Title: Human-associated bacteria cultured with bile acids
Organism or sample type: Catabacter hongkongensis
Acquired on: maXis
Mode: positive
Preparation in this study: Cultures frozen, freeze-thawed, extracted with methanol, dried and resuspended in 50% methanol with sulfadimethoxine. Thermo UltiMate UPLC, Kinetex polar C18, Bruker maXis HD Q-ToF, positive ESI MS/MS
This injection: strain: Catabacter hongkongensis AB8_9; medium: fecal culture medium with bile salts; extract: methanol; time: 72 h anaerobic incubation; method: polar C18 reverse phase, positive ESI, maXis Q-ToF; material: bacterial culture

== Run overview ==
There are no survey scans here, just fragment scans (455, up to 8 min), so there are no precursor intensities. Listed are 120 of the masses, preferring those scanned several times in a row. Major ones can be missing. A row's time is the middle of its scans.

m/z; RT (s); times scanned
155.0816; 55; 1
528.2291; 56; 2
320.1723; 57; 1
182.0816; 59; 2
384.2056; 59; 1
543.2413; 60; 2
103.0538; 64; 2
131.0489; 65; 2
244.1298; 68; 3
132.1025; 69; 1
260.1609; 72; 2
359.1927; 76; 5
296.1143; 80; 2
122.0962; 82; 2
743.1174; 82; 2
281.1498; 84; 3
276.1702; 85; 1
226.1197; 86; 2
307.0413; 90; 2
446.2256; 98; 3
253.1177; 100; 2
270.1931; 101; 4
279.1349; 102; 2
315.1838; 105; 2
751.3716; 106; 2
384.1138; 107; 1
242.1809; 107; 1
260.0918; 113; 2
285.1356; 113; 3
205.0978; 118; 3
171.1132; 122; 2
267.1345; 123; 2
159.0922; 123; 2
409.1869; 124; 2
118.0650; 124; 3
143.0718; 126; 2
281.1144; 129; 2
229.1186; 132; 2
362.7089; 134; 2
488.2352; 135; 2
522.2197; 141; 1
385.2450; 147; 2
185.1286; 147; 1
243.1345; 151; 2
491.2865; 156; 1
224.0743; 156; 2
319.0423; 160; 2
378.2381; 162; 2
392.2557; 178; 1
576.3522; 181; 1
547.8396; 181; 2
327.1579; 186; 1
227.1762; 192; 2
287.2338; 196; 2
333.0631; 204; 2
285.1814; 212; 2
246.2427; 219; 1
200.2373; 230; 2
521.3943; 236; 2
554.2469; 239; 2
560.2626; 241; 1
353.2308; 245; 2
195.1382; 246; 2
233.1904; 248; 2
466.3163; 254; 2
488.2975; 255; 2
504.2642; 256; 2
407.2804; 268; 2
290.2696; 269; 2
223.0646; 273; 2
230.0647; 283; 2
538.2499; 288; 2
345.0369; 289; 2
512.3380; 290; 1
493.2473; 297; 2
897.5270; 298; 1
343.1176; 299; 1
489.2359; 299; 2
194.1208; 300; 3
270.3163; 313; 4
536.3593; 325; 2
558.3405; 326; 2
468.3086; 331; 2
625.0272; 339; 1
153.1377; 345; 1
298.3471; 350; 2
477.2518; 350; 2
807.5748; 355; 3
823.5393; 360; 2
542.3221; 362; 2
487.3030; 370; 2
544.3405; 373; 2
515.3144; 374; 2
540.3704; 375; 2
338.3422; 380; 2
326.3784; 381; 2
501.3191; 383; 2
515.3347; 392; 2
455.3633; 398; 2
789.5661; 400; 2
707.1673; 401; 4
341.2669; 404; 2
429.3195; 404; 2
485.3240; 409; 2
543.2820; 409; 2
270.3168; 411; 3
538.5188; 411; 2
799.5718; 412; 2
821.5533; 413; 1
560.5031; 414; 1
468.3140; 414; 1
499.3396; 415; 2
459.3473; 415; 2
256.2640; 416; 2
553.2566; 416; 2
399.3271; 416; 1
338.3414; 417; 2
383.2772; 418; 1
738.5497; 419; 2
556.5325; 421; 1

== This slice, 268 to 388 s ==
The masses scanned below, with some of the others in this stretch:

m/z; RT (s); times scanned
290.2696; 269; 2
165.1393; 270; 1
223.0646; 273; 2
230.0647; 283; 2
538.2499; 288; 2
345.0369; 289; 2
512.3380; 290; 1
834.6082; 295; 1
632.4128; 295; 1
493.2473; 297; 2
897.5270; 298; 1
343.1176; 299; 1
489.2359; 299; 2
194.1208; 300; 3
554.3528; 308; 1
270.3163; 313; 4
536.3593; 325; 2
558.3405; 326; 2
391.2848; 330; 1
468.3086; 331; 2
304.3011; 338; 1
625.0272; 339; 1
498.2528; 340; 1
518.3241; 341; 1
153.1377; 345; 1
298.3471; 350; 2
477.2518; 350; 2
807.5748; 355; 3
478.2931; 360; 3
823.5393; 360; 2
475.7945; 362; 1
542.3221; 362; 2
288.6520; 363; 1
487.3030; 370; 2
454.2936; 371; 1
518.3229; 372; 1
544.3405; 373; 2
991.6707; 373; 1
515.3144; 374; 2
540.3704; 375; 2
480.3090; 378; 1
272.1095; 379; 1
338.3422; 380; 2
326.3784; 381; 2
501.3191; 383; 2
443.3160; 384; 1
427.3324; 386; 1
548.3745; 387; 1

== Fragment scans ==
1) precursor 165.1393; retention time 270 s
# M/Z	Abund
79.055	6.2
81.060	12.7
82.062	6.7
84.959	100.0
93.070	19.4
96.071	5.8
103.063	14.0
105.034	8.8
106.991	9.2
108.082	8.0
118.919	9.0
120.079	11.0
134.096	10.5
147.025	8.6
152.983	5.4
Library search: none. No confident formula. Precursor loses CH5N to 134.096. By mass alone: 134.096 C9H12N+, 108.082 C7H10N+, 93.070 C7H9+, 79.055 C6H7+.

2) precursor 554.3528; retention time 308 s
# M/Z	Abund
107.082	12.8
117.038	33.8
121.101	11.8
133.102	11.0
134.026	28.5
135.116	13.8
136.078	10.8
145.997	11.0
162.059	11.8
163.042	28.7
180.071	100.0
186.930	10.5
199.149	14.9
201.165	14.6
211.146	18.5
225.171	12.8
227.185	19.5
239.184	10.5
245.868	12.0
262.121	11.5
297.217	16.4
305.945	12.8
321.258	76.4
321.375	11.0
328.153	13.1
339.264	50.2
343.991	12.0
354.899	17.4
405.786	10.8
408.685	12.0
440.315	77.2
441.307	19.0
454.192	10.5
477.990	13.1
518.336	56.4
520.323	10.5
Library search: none. No confident formula. By mass alone: 133.102 C10H13+, 121.101 C9H13+.

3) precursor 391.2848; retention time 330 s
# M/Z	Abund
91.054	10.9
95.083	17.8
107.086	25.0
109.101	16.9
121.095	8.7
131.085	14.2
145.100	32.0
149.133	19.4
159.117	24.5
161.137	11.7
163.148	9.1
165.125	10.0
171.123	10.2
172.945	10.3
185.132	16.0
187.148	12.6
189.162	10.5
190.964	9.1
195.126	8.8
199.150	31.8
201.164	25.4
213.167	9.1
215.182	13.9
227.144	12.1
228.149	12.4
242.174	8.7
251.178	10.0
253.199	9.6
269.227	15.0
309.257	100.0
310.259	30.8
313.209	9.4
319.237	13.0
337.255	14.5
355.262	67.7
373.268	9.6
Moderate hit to 12-Ketolithocholic acid, CC(CCC(=O)O)C1CCC2C3CCC4CC(O)CCC4(C)C3CC(=O)C12C; C24H38O4 as [M+H]+. The formula is firmer than the structure.
Assigned peaks:
- 107.086 = C8H11+
- 109.101 = C8H13+
- 131.085 = C10H11+
- 145.100 = C11H13+
- 149.133 = C11H17+
- 159.117 = C12H15+
- 163.148 = C12H19+
- 185.132 = C14H17+
- 187.148 = C14H19+
- 201.164 = C15H21+
- 309.257 = C23H33+
- 337.255 = C24H33O+ (3 H2O lost)
- 355.262 = C24H35O2+ (2 H2O lost)

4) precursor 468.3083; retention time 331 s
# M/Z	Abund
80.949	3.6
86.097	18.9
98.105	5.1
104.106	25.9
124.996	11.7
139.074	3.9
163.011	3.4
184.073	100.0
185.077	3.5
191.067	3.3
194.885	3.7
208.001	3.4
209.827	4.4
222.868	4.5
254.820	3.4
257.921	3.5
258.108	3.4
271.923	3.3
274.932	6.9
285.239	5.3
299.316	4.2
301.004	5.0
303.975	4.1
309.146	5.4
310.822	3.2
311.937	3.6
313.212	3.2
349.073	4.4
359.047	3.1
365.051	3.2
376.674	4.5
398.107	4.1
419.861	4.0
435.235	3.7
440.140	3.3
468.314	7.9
[M+H]+ of LPC 14:0, C22H46NO7P (rule-based lipid annotation). Branching and the place of the chain on the backbone are not determined.
Assigned peaks:
- 86.097 = C5H12N+
- 104.106 = C5H14NO+
- 184.073 = C5H15NO4P+
- 309.146 = C13H26O6P+

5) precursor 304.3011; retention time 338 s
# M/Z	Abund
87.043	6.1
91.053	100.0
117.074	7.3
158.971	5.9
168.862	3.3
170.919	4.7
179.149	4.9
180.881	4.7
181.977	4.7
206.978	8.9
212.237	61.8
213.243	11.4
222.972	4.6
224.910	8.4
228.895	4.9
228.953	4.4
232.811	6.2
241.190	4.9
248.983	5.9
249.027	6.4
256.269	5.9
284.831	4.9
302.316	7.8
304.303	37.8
Composition C21H38N+; not identified further. Confidence 0.98.
Assigned peaks:
- 91.053 = C7H7+
- 212.237 = C14H30N+ (C7H8 lost)
- 304.303 = C21H38N+ (precursor)

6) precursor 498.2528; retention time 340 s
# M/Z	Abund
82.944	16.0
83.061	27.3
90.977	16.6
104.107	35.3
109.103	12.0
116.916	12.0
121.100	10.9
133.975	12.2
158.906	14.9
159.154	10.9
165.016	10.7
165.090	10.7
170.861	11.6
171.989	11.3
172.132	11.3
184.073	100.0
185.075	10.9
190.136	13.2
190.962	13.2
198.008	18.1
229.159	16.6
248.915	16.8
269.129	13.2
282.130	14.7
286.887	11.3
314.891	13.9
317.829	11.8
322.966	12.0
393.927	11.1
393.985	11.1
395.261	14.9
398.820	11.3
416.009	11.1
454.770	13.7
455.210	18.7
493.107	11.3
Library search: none. No confident formula. By mass alone: 104.107 C5H14NO+, 83.061 C4H7N2+. Commonly read as 104.107 (choline), though other structures fit.

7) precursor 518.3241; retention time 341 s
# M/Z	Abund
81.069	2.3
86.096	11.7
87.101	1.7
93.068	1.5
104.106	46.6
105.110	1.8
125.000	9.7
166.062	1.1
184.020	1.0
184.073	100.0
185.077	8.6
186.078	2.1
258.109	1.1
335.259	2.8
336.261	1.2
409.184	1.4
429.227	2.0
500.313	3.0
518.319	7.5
Fragments are those of a lysophosphatidylcholine. Mass fits LPC 18:3, C26H48NO7P, as [M+H]+.
Assigned peaks:
- 86.096 = C5H12N+
- 104.106 = C5H14NO+
- 125.000 = C2H6O4P+
- 184.073 = C5H15NO4P+
- 518.319 = C26H49NO7P+ (precursor)

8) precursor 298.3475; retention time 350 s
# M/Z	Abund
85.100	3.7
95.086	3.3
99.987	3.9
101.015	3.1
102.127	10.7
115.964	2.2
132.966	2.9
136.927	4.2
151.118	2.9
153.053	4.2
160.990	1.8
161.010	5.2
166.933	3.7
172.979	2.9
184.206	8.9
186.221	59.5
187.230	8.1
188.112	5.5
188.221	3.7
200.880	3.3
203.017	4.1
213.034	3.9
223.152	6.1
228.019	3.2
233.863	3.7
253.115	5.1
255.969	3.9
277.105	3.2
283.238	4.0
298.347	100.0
Composition C20H44N+; not identified further. Confidence 0.93.
Assigned peaks:
- 85.100 = C6H13+
- 102.127 = C6H16N+
- 184.206 = C12H26N+
- 186.221 = C12H28N+
- 298.347 = C20H44N+ (precursor)

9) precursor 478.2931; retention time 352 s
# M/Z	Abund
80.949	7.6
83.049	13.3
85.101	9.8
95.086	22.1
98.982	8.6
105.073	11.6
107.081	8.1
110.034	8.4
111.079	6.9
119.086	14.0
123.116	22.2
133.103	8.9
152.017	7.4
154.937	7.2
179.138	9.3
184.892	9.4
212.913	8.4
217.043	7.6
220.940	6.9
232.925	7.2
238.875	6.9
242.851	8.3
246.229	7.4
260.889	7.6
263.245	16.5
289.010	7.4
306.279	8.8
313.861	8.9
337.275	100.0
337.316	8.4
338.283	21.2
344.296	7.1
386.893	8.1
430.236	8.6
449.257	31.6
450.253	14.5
Lipid: LPE 18:2 (C23H44NO7P, [M+H]+).
Assigned peaks:
- 83.049 = C5H7O+
- 85.101 = C6H13+
- 95.086 = C7H11+
- 111.079 = C7H11O+
- 119.086 = C9H11+
- 123.116 = C9H15+
- 154.937 = CO7P+
- 306.279 = C20H36NO+
- 337.275 = C21H37O3+
- 338.283 = C17H41NO3P+
- 430.236 = C21H37NO6P+

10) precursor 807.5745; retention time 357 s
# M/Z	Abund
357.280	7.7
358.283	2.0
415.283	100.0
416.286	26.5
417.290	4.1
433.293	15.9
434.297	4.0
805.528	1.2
Composition C48H80NaO8+; not identified further. Confidence 0.97.
Assigned peaks:
- 357.280 = C24H37O2+

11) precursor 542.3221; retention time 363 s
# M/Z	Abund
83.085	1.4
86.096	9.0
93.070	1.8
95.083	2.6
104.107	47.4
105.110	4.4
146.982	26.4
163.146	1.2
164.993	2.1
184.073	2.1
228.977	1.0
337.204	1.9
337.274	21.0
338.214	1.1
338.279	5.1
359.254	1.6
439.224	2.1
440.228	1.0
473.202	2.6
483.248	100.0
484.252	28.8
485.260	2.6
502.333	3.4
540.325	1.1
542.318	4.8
C26H50NNaO7P+; most likely C26H50NO7P as [M+Na]+. No structure assigned. Confidence 0.99.
Assigned peaks:
- 86.096 = C5H12N+
- 104.107 = C5H14NO+
- 146.982 = C2H5NaO4P+
- 337.274 = C21H37O3+
- 483.248 = C23H41NaO7P+ (C3H9N lost)
- 542.318 = C26H50NNaO7P+ (precursor)

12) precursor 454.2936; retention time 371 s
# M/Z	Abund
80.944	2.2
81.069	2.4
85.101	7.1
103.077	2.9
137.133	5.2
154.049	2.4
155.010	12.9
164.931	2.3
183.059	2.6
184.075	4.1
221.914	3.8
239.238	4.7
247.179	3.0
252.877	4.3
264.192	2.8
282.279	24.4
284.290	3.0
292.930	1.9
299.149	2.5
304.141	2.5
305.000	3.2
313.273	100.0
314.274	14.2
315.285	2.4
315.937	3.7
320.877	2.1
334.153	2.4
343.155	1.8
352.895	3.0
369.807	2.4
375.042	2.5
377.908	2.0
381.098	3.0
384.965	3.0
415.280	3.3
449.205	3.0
Fragments are those of a lysophosphatidylethanolamine. Mass fits LPE 16:0, C21H44NO7P, as [M+H]+. Branching and the place of the chain on the backbone are not determined.
Assigned peaks:
- 85.101 = C6H13+
- 137.133 = C10H17+
- 155.010 = C3H8O5P+
- 239.238 = C16H31O+
- 282.279 = C18H36NO+
- 313.273 = C19H37O3+

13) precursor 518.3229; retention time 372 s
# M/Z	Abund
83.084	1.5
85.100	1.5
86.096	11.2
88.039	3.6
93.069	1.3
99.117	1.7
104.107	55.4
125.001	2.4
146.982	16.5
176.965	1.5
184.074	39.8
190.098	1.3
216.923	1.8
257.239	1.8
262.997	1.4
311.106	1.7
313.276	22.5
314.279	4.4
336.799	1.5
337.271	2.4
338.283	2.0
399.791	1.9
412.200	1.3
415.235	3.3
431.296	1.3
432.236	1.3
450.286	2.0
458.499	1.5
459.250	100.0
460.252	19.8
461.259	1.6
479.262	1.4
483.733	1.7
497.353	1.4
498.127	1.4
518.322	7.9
Tentative: LPC 16:0 (C24H50NO7P, [M+Na]+).
Assigned peaks:
- 83.084 = C6H11+
- 85.100 = C6H13+
- 86.096 = C5H12N+
- 104.107 = C5H14NO+
- 146.982 = C2H5NaO4P+
- 313.276 = C22H35N+•
- 459.250 = C21H41NaO7P+ (C3H9N lost)
- 518.322 = C24H50NNaO7P+ (precursor)

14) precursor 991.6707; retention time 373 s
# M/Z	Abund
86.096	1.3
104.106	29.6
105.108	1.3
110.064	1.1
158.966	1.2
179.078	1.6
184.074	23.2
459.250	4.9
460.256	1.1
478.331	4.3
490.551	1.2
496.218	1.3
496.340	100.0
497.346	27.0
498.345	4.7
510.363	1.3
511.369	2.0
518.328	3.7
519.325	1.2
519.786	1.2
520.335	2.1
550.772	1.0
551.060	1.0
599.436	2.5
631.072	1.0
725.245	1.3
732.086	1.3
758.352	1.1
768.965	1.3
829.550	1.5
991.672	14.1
Comes out with scan 13, and together they fit one molecule, C24H50NO7P, as [M+Na]+ there and [2M+H]+ here. The ion is then C48H101N2O14P2+.
Assigned peaks:
- 104.106 = C5H14NO+
- 991.672 = C48H101N2O14P2+ (precursor)

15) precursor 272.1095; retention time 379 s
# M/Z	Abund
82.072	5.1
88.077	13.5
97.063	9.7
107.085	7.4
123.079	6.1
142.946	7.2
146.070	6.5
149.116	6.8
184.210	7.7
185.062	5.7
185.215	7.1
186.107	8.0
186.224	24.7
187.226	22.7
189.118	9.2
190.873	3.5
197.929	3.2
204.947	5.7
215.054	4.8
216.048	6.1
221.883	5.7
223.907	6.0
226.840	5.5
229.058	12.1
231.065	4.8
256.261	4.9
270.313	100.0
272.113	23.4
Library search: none. No confident formula. By mass alone: 149.116 C7H17O3+, 107.085 C8H11+, 88.077 C4H10NO+.

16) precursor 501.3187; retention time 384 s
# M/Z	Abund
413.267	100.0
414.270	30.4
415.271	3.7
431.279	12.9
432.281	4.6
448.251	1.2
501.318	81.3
C28H46NaO6+; most likely C28H46O6 as [M+Na]+. No structure assigned. Confidence 0.99.
Possible structures for C28H46O6 [M+Na]+ (probability):
- CCCC(=O)OC1CCC2(C)C(C1)CC(O)C1C2CC(O)C2(C)C(C(C)CCC(=O)O)CCC12 (in silico), p=0.07
- CC(CCC(=O)OCC=CCO)C1CCC2C3C(O)CC4CC(O)CCC4(C)C3CC(O)C12C, p=0.06
- other, p=0.87

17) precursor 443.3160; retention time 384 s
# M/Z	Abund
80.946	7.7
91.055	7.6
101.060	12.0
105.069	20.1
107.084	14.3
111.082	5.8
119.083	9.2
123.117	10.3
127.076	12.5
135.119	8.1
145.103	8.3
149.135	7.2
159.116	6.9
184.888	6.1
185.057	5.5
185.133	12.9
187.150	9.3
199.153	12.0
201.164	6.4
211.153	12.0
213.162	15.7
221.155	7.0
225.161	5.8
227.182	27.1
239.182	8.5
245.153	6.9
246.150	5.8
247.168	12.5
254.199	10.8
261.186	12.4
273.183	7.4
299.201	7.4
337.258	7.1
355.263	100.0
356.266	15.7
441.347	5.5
Composition C28H43O4+; not identified further. Confidence 0.94.
Assigned peaks:
- 91.055 = C7H7+
- 101.060 = C5H9O2+
- 105.069 = C8H9+
- 123.117 = C9H15+
- 127.076 = C7H11O2+
- 159.116 = C12H15+
- 185.133 = C14H17+
- 201.164 = C15H21+
- 213.162 = C16H21+
- 221.155 = C14H21O2+
- 245.153 = C16H21O2+
- 247.168 = C16H23O2+
- 261.186 = C17H25O2+
- 273.183 = C18H25O2+
- 299.201 = C20H27O2+
- 355.263 = C24H35O2+ (C4H8O2 lost)

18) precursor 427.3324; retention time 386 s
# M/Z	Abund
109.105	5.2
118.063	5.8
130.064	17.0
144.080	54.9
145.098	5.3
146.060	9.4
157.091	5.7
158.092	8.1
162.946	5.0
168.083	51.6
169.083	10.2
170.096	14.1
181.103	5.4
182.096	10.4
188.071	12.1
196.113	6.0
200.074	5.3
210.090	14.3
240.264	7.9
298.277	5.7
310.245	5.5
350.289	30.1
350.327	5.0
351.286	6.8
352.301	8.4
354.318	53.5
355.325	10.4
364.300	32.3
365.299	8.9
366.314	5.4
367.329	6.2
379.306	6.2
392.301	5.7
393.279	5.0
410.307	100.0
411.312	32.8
C27H43N2O2+; most likely C27H42N2O2 as [M+H]+. No structure assigned. Confidence 0.90.
Possible structures for C27H42N2O2 [M+H]+ (probability):
- CCCCCCCCCCCCCCCC1NC(C(=O)O)Cc2c1[nH]c1ccccc21 (in silico), p=0.21
- other, p=0.79
Assigned peaks:
- 144.080 = C10H10N+
- 145.098 = C6H13N2O2+
- 146.060 = C9H8NO+
- 170.096 = C12H12N+
- 182.096 = C13H12N+
- 188.071 = C11H10NO2+
- 196.113 = C14H14N+
- 210.090 = C14H12NO+
- 352.301 = C25H38N+ (C2H5NO2 lost)
- 355.325 = C25H41N+•
- 364.300 = C26H38N+ (CH5NO2 lost)
- 366.314 = C26H40N+ (CH3NO2 lost)
- 410.307 = C27H40NO2+ (NH3 lost)

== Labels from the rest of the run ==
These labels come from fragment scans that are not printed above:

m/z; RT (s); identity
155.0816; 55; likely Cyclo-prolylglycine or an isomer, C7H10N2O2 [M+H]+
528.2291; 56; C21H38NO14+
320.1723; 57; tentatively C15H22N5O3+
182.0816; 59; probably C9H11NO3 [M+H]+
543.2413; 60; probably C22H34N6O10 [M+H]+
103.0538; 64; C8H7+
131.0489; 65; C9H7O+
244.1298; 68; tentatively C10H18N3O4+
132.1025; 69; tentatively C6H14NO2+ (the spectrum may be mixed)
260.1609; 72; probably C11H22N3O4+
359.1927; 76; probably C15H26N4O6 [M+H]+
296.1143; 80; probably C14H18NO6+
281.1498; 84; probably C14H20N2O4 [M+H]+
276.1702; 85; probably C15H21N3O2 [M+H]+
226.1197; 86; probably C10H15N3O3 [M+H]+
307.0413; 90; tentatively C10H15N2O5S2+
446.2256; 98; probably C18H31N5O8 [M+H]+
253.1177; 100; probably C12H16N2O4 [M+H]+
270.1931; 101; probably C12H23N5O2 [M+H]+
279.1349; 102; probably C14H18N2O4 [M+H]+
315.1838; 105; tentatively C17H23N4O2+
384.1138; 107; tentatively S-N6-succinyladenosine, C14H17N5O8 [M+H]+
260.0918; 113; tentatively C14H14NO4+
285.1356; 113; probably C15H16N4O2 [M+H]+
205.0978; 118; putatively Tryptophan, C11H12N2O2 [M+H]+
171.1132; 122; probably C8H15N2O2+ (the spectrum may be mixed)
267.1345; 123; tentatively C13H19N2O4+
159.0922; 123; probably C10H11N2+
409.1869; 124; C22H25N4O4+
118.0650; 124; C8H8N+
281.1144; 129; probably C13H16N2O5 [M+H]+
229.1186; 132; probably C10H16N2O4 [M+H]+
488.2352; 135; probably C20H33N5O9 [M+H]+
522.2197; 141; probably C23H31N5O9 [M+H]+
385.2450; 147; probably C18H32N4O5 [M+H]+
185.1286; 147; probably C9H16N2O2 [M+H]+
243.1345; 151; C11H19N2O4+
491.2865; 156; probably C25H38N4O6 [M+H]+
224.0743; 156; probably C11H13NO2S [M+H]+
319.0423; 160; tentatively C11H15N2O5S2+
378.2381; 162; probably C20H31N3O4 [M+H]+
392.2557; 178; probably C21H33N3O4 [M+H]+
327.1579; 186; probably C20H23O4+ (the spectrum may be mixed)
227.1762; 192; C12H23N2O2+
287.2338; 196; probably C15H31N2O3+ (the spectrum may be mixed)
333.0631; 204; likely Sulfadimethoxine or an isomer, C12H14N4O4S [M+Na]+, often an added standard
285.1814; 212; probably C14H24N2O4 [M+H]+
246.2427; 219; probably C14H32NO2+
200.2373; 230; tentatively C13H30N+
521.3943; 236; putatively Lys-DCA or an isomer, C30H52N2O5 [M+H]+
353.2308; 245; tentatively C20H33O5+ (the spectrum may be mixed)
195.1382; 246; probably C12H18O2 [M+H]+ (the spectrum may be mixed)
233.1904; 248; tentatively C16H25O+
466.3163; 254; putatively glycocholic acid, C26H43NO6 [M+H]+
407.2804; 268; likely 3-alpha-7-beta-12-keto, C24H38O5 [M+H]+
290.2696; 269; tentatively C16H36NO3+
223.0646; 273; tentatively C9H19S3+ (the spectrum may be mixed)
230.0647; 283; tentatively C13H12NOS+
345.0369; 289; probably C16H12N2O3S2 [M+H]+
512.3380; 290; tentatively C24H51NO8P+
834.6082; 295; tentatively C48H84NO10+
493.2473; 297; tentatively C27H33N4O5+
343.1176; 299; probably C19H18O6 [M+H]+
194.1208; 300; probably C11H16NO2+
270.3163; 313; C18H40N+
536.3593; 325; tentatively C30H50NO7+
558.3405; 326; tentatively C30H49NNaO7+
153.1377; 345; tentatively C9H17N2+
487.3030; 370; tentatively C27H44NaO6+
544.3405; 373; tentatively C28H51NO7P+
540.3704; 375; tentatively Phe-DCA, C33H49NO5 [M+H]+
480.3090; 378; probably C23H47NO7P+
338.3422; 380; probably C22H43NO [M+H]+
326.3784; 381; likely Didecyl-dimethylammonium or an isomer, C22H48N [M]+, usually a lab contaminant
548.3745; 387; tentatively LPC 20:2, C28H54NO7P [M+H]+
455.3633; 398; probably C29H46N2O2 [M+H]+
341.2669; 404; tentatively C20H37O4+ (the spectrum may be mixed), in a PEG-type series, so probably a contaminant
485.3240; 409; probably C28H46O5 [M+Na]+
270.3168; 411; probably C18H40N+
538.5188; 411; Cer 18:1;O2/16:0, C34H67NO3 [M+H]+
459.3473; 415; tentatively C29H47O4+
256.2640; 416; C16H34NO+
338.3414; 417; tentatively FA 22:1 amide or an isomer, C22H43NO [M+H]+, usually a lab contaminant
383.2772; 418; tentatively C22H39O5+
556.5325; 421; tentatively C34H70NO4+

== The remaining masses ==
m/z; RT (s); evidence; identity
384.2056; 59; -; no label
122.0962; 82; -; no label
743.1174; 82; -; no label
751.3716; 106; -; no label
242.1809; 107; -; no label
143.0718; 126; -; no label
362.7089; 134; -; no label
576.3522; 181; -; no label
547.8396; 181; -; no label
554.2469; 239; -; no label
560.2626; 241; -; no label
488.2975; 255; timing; probably [M+Na]+ of the molecule that gives 466.3163 (putatively glycocholic acid)
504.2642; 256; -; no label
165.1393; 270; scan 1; no label
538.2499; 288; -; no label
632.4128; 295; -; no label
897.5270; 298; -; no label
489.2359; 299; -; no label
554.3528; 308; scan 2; no label
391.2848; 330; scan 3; tentatively 12-Ketolithocholic acid or an isomer, C24H38O4 [M+H]+
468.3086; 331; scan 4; LPC 14:0, C22H46NO7P [M+H]+
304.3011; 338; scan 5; C21H38N+
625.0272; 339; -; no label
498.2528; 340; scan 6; no label
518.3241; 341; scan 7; LPC 18:3, C26H48NO7P [M+H]+
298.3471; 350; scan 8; C20H44N+
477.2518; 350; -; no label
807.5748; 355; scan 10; C48H80NaO8+
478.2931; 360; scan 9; LPE 18:2, C23H44NO7P [M+H]+
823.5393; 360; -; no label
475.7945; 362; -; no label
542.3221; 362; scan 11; probably C26H50NO7P [M+Na]+
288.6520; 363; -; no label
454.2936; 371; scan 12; LPE 16:0, C21H44NO7P [M+H]+
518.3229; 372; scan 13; tentatively LPC 16:0 or an isomer, C24H50NO7P [M+Na]+
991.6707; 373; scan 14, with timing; probably [2M+H]+ of the molecule that gives 518.3229 (tentatively LPC 16:0 or an isomer)
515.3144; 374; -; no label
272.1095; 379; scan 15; no label
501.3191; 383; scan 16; probably C28H46O6 [M+Na]+
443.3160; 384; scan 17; C28H43O4+
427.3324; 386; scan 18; probably C27H42N2O2 [M+H]+
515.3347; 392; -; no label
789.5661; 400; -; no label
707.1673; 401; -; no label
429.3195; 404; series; probably a PEG-type polymer or detergent, one of a series 44.026 Da apart in neutral mass
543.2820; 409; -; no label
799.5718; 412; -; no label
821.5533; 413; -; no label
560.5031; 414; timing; probably [M+Na]+ of the molecule that gives 538.5188 (Cer 18:1;O2/16:0)
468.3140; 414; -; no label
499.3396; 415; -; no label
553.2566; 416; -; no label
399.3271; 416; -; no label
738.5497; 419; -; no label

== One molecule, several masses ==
- At 254 s, 2 masses probably come from one molecule, putatively glycocholic acid (C26H43NO6): 466.3163 [M+H]+ and 488.2975 [M+Na]+.
- At 372 s, 2 masses probably come from one molecule, tentatively LPC 16:0 or an isomer (C24H50NO7P): 518.3229 [M+Na]+ and 991.6707 [2M+H]+.
- At 411 s, 2 masses probably come from one molecule, Cer 18:1;O2/16:0 (C34H67NO3): 538.5188 [M+H]+ and 560.5031 [M+Na]+.